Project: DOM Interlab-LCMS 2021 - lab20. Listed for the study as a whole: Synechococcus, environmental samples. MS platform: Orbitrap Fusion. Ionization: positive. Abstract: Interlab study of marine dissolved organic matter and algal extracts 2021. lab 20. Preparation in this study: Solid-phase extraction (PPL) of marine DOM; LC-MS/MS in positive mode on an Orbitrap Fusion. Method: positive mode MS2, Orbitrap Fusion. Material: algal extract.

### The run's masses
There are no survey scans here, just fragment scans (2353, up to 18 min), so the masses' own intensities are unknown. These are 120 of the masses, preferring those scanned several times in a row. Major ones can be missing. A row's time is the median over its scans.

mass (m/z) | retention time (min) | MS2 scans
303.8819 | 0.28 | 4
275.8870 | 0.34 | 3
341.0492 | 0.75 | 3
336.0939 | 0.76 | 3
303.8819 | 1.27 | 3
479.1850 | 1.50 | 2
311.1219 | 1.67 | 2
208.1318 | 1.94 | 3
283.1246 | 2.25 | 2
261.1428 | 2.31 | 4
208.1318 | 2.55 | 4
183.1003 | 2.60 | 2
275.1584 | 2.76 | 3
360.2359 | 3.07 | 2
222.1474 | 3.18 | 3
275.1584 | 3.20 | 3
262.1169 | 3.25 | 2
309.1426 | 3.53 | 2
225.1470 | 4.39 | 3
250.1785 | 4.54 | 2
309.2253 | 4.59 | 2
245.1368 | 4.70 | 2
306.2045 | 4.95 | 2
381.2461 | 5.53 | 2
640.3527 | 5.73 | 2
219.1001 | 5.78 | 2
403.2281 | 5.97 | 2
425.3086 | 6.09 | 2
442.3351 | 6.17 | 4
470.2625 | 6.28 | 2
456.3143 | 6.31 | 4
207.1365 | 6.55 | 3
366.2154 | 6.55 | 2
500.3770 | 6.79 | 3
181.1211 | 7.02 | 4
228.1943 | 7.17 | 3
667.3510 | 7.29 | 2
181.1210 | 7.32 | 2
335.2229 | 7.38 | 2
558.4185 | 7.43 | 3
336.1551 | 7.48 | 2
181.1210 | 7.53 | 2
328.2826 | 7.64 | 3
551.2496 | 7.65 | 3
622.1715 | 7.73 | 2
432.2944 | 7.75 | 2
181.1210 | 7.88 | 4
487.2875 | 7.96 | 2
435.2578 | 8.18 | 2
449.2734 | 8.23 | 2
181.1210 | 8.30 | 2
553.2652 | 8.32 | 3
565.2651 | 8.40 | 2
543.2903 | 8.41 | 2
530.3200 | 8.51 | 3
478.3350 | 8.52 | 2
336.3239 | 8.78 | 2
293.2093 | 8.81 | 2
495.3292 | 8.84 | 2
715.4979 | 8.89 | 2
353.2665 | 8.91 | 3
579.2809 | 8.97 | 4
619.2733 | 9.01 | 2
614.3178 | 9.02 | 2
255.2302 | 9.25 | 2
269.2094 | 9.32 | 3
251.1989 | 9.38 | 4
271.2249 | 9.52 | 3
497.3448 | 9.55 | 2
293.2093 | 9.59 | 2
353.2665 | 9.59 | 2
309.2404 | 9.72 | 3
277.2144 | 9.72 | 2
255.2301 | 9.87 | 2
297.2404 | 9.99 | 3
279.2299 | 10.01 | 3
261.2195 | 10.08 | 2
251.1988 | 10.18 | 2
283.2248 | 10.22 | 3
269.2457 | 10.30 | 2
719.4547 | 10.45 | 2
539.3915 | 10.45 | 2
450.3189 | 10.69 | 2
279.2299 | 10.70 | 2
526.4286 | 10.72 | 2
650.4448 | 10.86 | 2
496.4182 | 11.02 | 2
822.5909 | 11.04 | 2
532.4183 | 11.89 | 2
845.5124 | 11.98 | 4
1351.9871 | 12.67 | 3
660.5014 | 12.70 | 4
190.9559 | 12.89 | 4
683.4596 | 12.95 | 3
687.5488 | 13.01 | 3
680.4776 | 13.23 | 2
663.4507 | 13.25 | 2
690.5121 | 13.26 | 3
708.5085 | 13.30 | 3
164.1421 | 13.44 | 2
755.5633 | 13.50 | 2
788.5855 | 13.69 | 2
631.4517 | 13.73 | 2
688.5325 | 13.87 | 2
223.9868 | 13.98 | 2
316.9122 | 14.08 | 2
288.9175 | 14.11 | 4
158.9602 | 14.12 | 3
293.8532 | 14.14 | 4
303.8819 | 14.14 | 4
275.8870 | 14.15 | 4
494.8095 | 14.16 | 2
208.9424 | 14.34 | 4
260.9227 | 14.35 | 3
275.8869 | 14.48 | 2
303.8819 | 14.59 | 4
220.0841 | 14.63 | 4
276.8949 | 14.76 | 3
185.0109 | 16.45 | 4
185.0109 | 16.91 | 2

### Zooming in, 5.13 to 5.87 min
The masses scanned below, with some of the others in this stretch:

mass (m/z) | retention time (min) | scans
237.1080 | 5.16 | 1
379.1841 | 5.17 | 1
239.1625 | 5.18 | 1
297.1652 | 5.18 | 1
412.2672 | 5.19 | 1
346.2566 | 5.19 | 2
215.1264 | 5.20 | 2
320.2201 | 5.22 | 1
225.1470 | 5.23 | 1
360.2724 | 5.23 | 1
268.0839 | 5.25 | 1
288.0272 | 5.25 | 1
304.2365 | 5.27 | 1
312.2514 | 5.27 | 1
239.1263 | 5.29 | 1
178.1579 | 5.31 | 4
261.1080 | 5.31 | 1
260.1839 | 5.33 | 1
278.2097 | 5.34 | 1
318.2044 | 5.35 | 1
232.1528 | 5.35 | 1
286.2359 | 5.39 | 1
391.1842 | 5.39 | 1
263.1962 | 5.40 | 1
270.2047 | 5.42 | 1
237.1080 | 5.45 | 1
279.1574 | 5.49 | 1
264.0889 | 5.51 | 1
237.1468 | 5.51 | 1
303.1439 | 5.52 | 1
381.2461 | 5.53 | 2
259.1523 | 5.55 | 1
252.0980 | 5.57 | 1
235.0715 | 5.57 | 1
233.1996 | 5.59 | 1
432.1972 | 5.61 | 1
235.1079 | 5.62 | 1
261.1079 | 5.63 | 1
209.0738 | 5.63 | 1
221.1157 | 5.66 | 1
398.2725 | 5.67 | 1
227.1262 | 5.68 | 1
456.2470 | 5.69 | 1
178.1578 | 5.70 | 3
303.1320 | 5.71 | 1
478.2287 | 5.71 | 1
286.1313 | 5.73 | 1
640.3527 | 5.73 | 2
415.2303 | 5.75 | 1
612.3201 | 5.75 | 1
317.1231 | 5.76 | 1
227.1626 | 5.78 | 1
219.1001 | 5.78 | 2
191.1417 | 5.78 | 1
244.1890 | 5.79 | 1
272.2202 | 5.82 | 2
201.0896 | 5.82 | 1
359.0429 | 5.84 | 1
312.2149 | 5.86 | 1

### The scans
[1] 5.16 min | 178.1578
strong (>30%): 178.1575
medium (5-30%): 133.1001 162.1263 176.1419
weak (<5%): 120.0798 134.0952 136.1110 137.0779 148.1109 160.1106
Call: C12H20N+; most likely C12H19N as [M+H]+. No structure assigned. Class: Benzene and substituted derivatives.
Peak formulas, by exact mass: 178.1575 = precursor | 162.1263 = C11H16N+ loss of CH4 | 148.1109 = C10H14N+ loss of C2H6 | 136.1110 = C9H14N+ loss of C3H6 | 134.0952 = C9H12N+ loss of C3H8 | 133.1001 = C10H13+ loss of C2H7N | 120.0798 = C8H10N+ loss of C4H10
Possible structures for C12H19N [M+H]+ (probability): 2,6-Diisopropylaniline, CC(C)c1cccc(C(C)C)c1N 31% | not listed 69%

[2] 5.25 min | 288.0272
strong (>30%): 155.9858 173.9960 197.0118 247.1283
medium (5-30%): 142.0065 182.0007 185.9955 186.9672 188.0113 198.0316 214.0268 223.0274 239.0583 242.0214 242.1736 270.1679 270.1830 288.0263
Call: Losses from the precursor: CH2O2 to 242.0214, C2H2O3 to 214.0268, C5H8O4 to 155.9858.

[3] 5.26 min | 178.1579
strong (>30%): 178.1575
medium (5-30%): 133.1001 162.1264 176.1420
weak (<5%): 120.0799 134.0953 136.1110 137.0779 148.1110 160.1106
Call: C12H20N+; most likely C12H19N as [M+H]+. No structure assigned. Class: Benzene and substituted derivatives.
Peak formulas, by exact mass: 178.1575 = precursor | 162.1264 = C11H16N+ loss of CH4 | 148.1110 = C10H14N+ loss of C2H6 | 136.1110 = C9H14N+ loss of C3H6 | 134.0953 = C9H12N+ loss of C3H8 | 133.1001 = C10H13+ loss of C2H7N | 120.0799 = C8H10N+ loss of C4H10
Possible structures for C12H19N [M+H]+ (probability): 2,6-Diisopropylaniline, CC(C)c1cccc(C(C)C)c1N 31% | not listed 69%

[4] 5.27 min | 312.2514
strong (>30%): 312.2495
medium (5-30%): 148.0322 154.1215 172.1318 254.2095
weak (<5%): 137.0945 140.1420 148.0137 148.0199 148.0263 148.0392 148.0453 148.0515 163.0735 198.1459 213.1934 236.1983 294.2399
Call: Composition C18H34NO3+; not identified further.
Peak formulas, by exact mass: 312.2495 = precursor | 294.2399 = C18H32NO2+ loss of H2O | 254.2095 = C15H28NO2+ loss of C3H6O | 236.1983 = C15H26NO+ loss of C3H8O2 | 172.1318 = C9H18NO2+ | 163.0735 = C10H11O2+ | 154.1215 = C9H16NO+ | 140.1420 = C9H18N+ | 137.0945 = C9H13O+

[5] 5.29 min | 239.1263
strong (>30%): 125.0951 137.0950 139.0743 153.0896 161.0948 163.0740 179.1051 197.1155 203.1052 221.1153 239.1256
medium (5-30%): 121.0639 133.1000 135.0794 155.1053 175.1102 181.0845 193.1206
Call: C13H19O4+; most likely C13H18O4 as [M+H]+. No structure assigned.
Peak formulas, by exact mass: 239.1256 = precursor | 221.1153 = C13H17O3+ loss of H2O | 203.1052 = C13H15O2+ loss of 2 H2O | 197.1155 = C11H17O3+ loss of C2H2O | 193.1206 = C12H17O2+ loss of CH2O2 | 181.0845 = C10H13O3+ loss of C3H6O | 179.1051 = C11H15O2+ loss of C2H4O2 | 175.1102 = C12H15O+ loss of CH2O2 + H2O | 163.0740 = C10H11O2+ loss of C3H8O2 | 161.0948 = C11H13O+ loss of C2H6O3 | 155.1053 = C9H15O2+ loss of C4H4O2 | 153.0896 = C9H13O2+ loss of C4H6O2 | 139.0743 = C8H11O2+ | 137.0950 = C9H13O+ | 135.0794 = C9H11O+ | 133.1000 = C10H13+ | 125.0951 = C8H13O+ | 121.0639 = C8H9O+

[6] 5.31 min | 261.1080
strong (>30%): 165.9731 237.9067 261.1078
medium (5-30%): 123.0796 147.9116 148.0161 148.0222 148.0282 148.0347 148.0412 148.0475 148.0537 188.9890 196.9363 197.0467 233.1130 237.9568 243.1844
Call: Elutes with scan 5, and together they fit one molecule, C13H18O4, as [M+H]+ there and [M+Na]+ here. That would make the ion C13H18NaO4+.

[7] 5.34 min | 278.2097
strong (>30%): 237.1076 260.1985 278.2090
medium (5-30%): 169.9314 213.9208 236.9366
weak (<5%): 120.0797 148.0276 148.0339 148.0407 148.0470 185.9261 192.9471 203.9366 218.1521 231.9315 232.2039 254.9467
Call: Losses from the precursor: H2O to 260.1985. Low-mass fragments fit 120.0797 C8H10N+.

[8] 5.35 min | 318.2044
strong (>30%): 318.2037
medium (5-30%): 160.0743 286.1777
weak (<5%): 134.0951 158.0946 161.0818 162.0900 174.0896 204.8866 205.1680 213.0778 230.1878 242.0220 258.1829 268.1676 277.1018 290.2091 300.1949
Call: Composition C19H28NO3+; not identified further.
Peak formulas, by exact mass: 318.2037 = precursor | 290.2091 = C18H28NO2+ loss of CO | 286.1777 = C18H24NO2+ loss of CH4O | 268.1676 = C18H22NO+ | 258.1829 = C17H24NO+ loss of C2H4O2 | 230.1878 = C16H24N+ loss of C3H4O3 | 174.0896 = C11H12NO+ | 162.0900 = C10H12NO+ | 160.0743 = C10H10NO+ | 158.0946 = C11H12N+ | 134.0951 = C9H12N+

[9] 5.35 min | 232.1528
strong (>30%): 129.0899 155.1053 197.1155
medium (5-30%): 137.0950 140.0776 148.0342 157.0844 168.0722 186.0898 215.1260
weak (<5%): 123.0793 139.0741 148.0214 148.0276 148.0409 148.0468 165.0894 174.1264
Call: C11H22NO4+; most likely C11H18O4 as [M+NH4]+. No structure assigned.
Peak formulas, by exact mass: 215.1260 = C11H19O4+ loss of NH3 | 197.1155 = C11H17O3+ loss of H2O + NH3 | 165.0894 = C10H13O2+ | 157.0844 = C8H13O3+ loss of C3H9NO | 155.1053 = C9H15O2+ loss of C2H7NO2 | 139.0741 = C8H11O2+ | 137.0950 = C9H13O+ | 129.0899 = C7H13O2+

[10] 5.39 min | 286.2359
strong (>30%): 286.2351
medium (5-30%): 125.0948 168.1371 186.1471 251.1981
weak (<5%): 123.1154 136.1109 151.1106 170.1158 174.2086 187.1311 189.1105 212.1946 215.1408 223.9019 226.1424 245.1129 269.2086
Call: Ion formula probably C16H32NO3+.
Peak formulas, by exact mass: 286.2351 = precursor | 269.2086 = C16H29O3+ loss of NH3 | 251.1981 = C16H27O2+ loss of H2O + NH3 | 187.1311 = C10H19O3+ loss of C6H13N | 186.1471 = C10H20NO2+ | 170.1158 = C9H16NO2+ | 168.1371 = C10H18NO+ | 151.1106 = C10H15O+ | 136.1109 = C9H14N+ | 125.0948 = C8H13O+ | 123.1154 = C9H15+

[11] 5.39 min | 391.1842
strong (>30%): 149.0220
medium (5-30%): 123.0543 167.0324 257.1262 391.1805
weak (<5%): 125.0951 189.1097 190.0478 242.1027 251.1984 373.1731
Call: Ion formula probably C20H27N2O6+.
Peak formulas, by exact mass: 391.1805 = precursor | 257.1262 = C15H17N2O2+ | 167.0324 = C8H7O4+ | 149.0220 = C8H5O3+ | 123.0543 = C6H7N2O+

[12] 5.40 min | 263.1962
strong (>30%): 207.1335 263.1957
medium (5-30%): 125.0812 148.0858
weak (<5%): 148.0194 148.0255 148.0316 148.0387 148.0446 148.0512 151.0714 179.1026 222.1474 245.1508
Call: C13H23N6+; most likely C13H22N6 as [M+H]+. No structure assigned. Class: Triazines.
Peak formulas, by exact mass: 263.1957 = precursor | 207.1335 = C9H15N6+ loss of C4H8 | 148.0858 = C8H10N3+ | 125.0812 = C5H9N4+
Possible structures for C13H22N6 [M+H]+ (probability): CC(C)(C)Nc1nc(NC2CC2)nc(NC2CC2)n1 (in silico) 16% | C=CCNc1nc(NCC=C)nc(NC(C)(C)C)n1 (in silico) 3% | not listed 81%

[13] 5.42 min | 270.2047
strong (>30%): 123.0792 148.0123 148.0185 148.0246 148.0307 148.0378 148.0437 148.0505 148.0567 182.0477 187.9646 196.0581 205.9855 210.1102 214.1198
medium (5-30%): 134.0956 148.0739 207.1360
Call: Low-mass fragments fit 123.0792 C8H11O+.

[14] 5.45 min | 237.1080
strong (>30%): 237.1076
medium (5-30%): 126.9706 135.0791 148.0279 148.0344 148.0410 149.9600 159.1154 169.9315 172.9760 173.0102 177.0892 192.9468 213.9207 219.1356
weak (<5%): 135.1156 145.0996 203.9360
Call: Composition C11H18NaO4+; not identified further. This ion alone may not settle the call.

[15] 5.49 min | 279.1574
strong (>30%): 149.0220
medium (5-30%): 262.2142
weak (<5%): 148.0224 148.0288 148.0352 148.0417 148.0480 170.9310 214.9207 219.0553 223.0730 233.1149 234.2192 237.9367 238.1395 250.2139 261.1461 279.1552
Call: C16H23O4+; most likely C16H22O4 as [M+H]+. No structure assigned. Class: Benzene and substituted derivatives.
Peak formulas, by exact mass: 279.1552 = precursor | 149.0220 = C8H5O3+
Possible structures for C16H22O4 [M+H]+ (probability): Dibutyl phthalate, CCCCOC(=O)c1ccccc1C(=O)OCCCC 10% | Octyl hydrogen phthalate, CCCCCCCCOC(=O)c1ccccc1C(=O)O 4% | Diisobutyl phthalate, CC(C)COC(=O)c1ccccc1C(=O)OCC(C)C 4% | not listed 82%

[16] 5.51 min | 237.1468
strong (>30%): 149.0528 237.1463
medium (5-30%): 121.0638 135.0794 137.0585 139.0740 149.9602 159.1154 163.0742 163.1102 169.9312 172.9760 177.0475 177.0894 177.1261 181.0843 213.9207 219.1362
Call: C14H21O3+; most likely C14H20O3 as [M+H]+. No structure assigned.
Peak formulas, by exact mass: 237.1463 = precursor | 219.1362 = C14H19O2+ loss of H2O | 181.0843 = C10H13O3+ loss of C4H8 | 177.1261 = C12H17O+ loss of C2H4O2 | 177.0894 = C11H13O2+ loss of C3H8O | 163.1102 = C11H15O+ loss of C3H6O2 | 163.0742 = C10H11O2+ loss of C4H10O | 159.1154 = C12H15+ loss of C2H6O3 | 139.0740 = C8H11O2+ loss of C6H10O | 137.0585 = C8H9O2+ | 135.0794 = C9H11O+ | 121.0638 = C8H9O+

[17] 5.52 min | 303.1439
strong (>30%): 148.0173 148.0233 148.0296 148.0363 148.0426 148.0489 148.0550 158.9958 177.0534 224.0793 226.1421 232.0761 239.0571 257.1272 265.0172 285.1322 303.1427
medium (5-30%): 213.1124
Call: Losses from the precursor: H2O to 285.1322. Low-mass fragments fit 148.0489 C7H6N3O+. Formula candidates: C15H19N4O3+ 0.43.

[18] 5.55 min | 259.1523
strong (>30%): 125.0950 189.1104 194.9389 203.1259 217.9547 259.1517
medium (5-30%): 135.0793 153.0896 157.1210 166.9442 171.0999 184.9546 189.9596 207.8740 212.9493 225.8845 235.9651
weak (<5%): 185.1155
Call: Ion formula probably C13H23O5+.
Peak formulas, by exact mass: 259.1517 = precursor | 203.1259 = C10H19O4+ loss of C3H4O | 189.1104 = C9H17O4+ loss of C4H6O | 185.1155 = C10H17O3+ loss of C3H6O2 | 171.0999 = C9H15O3+ loss of C4H8O2 | 157.1210 = C9H17O2+ | 153.0896 = C9H13O2+ | 135.0793 = C9H11O+ | 125.0950 = C8H13O+

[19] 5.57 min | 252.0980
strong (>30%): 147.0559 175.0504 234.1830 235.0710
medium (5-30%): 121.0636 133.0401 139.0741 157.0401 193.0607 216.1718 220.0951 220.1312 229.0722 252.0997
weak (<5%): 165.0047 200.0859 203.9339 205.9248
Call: C10H19ClNO4+; most likely C10H15ClO4 as [M+NH4]+. No structure assigned.
Peak formulas, by exact mass: 252.0997 = precursor | 235.0710 = C10H16ClO4+ loss of NH3 | 193.0607 = C8H14ClO3+ loss of C2H5NO | 175.0504 = C8H12ClO2+ loss of C2H7NO2 | 157.0401 = C8H10ClO+ | 147.0559 = C7H12ClO+ | 139.0741 = C8H11O2+ | 133.0401 = C6H10ClO+ | 121.0636 = C8H9O+

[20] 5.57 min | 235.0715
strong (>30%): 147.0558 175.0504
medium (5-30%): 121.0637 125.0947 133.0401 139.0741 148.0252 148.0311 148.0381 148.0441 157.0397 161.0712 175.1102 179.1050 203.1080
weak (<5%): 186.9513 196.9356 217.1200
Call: Elutes with scan 19, and the two masses fit one molecule, C10H15ClO4, as [M+NH4]+ there and [M+H]+ here. Without that clue: Composition C11H16KO3+; not identified further. This ion alone may not settle the call.
Peak formulas, by exact mass: 179.1050 = C11H15O2+ loss of HKO | 175.0504 = C9H12KO+ loss of C2H4O2 | 161.0712 = C9H14K+ loss of C2H2O3 | 157.0397 = C9H10K+ loss of C2H6O3 | 147.0558 = C8H12K+ loss of C3H4O3 | 139.0741 = C8H11O2+ loss of C3H5KO | 133.0401 = C7H10K+ | 125.0947 = C8H13O+ | 121.0637 = C8H9O+

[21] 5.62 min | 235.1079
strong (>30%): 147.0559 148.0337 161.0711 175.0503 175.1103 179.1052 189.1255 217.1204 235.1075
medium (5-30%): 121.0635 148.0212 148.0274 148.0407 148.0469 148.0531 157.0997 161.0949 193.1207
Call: Low-mass fragments fit 157.0997 C12H13+, 121.0635 C8H9O+.

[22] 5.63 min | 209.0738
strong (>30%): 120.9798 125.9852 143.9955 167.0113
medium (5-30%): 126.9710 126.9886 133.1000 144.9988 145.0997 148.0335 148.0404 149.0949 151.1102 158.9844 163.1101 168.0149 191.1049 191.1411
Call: Low-mass fragments fit 149.0949 C10H13O+, 133.1000 C10H13+.

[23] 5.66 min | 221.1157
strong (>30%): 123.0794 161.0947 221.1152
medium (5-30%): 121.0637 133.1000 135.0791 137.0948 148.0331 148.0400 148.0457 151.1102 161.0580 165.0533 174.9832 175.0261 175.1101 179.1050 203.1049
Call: Composition C13H17O3+; not identified further.
Peak formulas, by exact mass: 221.1152 = precursor | 203.1049 = C13H15O2+ loss of H2O | 179.1050 = C11H15O2+ loss of C2H2O | 175.1101 = C12H15O+ loss of CH2O2 | 165.0533 = C9H9O3+ loss of C4H8 | 161.0947 = C11H13O+ loss of C2H4O2 | 161.0580 = C10H9O2+ loss of C3H8O | 151.1102 = C10H15O+ loss of C3H2O2 | 137.0948 = C9H13O+ loss of C4H4O2 | 135.0791 = C9H11O+ loss of C4H6O2 | 133.1000 = C10H13+ loss of C3H4O3 | 123.0794 = C8H11O+ loss of C5H6O2 | 121.0637 = C8H9O+

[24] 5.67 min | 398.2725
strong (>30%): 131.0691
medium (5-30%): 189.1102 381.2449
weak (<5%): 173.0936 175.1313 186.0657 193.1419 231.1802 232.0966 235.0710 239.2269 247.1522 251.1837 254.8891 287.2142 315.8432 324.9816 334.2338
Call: C18H40NO8+; most likely C18H36O8 as [M+NH4]+. No structure assigned. Class: Organooxygen compounds.
Peak formulas, by exact mass: 381.2449 = C18H37O8+ loss of NH3 | 189.1102 = C9H17O4+ | 131.0691 = C6H11O3+
Possible structures for C18H36O8 [M+NH4]+ (probability): CC(O)COC(C)COC(C)COC(C)COC(C)COC(C)C(=O)O (in silico) 14% | CC(O)COC(C)COC(C)COC(C)C(=O)OC(C)COC(C)CO 5% | not listed 81%

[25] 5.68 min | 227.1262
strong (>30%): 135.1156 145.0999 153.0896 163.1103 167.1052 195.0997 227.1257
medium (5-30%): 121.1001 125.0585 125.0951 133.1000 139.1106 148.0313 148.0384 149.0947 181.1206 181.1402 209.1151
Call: C12H19O4+; most likely C12H18O4 as [M+H]+. No structure assigned.
Peak formulas, by exact mass: 227.1257 = precursor | 209.1151 = C12H17O3+ loss of H2O | 195.0997 = C11H15O3+ loss of CH4O | 181.1206 = C11H17O2+ loss of CH2O2 | 167.1052 = C10H15O2+ loss of C2H4O2 | 163.1103 = C11H15O+ loss of CH2O2 + H2O | 153.0896 = C9H13O2+ loss of C3H6O2 | 149.0947 = C10H13O+ loss of C2H6O3 | 145.0999 = C11H13+ | 139.1106 = C9H15O+ loss of C3H4O3 | 135.1156 = C10H15+ loss of C2H4O4 | 133.1000 = C10H13+ loss of C2H6O4 | 125.0951 = C8H13O+ | 125.0585 = C7H9O2+ | 121.1001 = C9H13+

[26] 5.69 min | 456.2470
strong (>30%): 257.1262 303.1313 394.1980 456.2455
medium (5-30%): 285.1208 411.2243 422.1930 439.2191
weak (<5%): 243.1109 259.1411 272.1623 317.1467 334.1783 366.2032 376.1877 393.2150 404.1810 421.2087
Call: Composition C25H34N3O5+; not identified further.
Peak formulas, by exact mass: 456.2455 = precursor | 439.2191 = C25H31N2O5+ loss of NH3 | 421.2087 = C25H29N2O4+ loss of H2O + NH3 | 411.2243 = C24H31N2O4+ loss of CH3NO | 394.1980 = C24H28NO4+ loss of CH6N2O | 376.1877 = C24H26NO3+ | 317.1467 = C17H21N2O4+ | 303.1313 = C16H19N2O4+ | 285.1208 = C16H17N2O3+ | 257.1262 = C15H17N2O2+

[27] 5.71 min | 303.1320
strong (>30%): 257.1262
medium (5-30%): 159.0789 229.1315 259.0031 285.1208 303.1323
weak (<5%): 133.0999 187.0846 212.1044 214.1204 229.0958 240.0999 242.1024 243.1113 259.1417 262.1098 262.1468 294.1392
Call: Composition C16H19N2O4+; not identified further.
Peak formulas, by exact mass: 303.1323 = precursor | 285.1208 = C16H17N2O3+ loss of H2O | 257.1262 = C15H17N2O2+ loss of CH2O2 | 229.1315 = C14H17N2O+ loss of C2H2O3 | 159.0789 = C11H11O+

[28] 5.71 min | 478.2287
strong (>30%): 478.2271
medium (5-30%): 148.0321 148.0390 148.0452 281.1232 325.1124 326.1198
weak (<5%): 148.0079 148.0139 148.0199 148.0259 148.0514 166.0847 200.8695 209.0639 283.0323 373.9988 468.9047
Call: Composition C25H33N3NaO5+; not identified further. This ion alone may not settle the call.
Peak formulas, by exact mass: 478.2271 = precursor | 325.1124 = C16H18N2NaO4+ | 281.1232 = C15H18N2NaO2+ | 166.0847 = C9H12NO2+ | 148.0514 = C9H8O2+•

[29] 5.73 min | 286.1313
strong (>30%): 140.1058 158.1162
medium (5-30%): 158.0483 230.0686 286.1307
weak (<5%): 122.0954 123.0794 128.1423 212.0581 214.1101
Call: C11H20N5O2S+; most likely C11H19N5O2S as [M+H]+. No structure assigned. Class: Triazines. A better scan would help confirm this.
Peak formulas, by exact mass: 286.1307 = precursor | 230.0686 = C7H12N5O2S+ loss of C4H8 | 158.1162 = C8H16NO2+ | 140.1058 = C8H14NO+
Possible structures for C11H19N5O2S [M+H]+ (probability): CSc1nc(NCCC(=O)O)nc(NC(C)(C)C)n1 (in silico) 5% | CNc1nc(NC(C)(C)C)nc(SCCC(=O)O)n1 5% | not listed 90%

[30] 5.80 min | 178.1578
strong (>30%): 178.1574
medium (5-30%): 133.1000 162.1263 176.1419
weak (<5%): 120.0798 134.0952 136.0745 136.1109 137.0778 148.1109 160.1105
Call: Composition C12H20N+; not identified further. Class: Benzene and substituted derivatives.
Peak formulas, by exact mass: 178.1574 = precursor | 162.1263 = C11H16N+ loss of CH4 | 148.1109 = C10H14N+ loss of C2H6 | 136.1109 = C9H14N+ loss of C3H6 | 134.0952 = C9H12N+ loss of C3H8 | 133.1000 = C10H13+ loss of C2H7N | 120.0798 = C8H10N+ loss of C4H10

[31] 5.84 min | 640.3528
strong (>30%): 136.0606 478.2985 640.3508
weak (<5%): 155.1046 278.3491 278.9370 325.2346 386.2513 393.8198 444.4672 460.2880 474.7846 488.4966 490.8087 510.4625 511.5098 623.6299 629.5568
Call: Ion formula probably C30H50N5O10+.
Peak formulas, by exact mass: 640.3508 = precursor | 478.2985 = C24H40N5O5+ | 136.0606 = C5H6N5+

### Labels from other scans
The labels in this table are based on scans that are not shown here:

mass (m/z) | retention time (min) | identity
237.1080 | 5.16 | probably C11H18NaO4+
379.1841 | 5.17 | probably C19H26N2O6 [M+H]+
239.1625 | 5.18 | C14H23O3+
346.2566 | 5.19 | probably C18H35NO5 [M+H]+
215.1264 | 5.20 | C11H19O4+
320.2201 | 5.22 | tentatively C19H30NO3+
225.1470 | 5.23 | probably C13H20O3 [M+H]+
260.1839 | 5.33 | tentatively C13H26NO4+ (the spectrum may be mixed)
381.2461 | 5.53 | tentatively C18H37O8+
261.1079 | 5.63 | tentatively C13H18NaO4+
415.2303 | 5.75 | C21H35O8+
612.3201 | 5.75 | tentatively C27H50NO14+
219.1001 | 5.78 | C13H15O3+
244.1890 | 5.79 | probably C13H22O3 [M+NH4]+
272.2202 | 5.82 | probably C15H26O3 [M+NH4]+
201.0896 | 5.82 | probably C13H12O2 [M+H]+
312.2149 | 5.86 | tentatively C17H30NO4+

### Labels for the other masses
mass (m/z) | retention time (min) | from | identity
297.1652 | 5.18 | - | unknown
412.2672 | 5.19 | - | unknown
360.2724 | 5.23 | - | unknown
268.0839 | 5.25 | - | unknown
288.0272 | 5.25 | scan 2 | unknown
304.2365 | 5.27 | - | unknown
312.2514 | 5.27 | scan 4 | C18H34NO3+
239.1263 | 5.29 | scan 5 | probably C13H18O4 [M+H]+
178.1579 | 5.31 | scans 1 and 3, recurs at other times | probably C12H19N [M+H]+ (perhaps background, or a peak's tail)
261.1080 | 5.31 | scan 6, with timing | probably [M+Na]+ of the molecule that gives 239.1263 (C13H18O4)
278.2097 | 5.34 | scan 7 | unknown
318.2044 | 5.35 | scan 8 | C19H28NO3+
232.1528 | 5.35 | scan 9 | probably C11H18O4 [M+NH4]+
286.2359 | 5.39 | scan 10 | tentatively C16H32NO3+
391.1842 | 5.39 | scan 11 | tentatively C20H27N2O6+
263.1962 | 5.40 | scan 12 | probably C13H22N6 [M+H]+
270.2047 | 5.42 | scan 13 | unknown
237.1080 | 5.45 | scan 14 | probably C11H18NaO4+
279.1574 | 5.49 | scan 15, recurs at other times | probably C16H22O4 [M+H]+ (perhaps background, or a peak's tail)
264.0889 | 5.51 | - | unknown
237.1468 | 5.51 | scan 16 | probably C14H20O3 [M+H]+
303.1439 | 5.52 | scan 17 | unknown
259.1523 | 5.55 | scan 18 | tentatively C13H23O5+
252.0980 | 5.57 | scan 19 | probably C10H15ClO4 [M+NH4]+
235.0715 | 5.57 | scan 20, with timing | probably C11H16KO3+, though it may just be [M+H]+ of the molecule that gives 252.0980 (C10H15ClO4)
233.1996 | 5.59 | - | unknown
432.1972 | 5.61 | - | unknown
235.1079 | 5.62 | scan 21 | unknown
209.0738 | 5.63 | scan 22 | unknown
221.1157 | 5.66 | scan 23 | C13H17O3+
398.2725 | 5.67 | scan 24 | probably C18H36O8 [M+NH4]+
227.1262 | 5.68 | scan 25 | probably C12H18O4 [M+H]+
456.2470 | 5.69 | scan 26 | C25H34N3O5+
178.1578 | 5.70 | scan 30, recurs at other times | C12H20N+ (perhaps background, or a peak's tail)
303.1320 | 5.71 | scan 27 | C16H19N2O4+
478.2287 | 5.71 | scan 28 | probably C25H33N3NaO5+
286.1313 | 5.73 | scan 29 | probably C11H19N5O2S [M+H]+
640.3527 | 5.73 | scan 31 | tentatively C30H50N5O10+
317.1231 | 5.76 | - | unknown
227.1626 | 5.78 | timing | probably [M+H]+ of the molecule that gives 244.1890 (C13H22O3)
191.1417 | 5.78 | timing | probably [M+H-2H2O]+ of the molecule that gives 244.1890 (C13H22O3)
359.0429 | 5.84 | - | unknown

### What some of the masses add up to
- At 5.29 min, 2 masses probably come from one molecule, C13H18O4: 239.1263 [M+H]+ and 261.1080 [M+Na]+.
- At 5.79 min, 3 masses probably come from one molecule, C13H22O3: 244.1890 [M+NH4]+, 227.1626 [M+H]+ and 191.1417 [M+H-2H2O]+.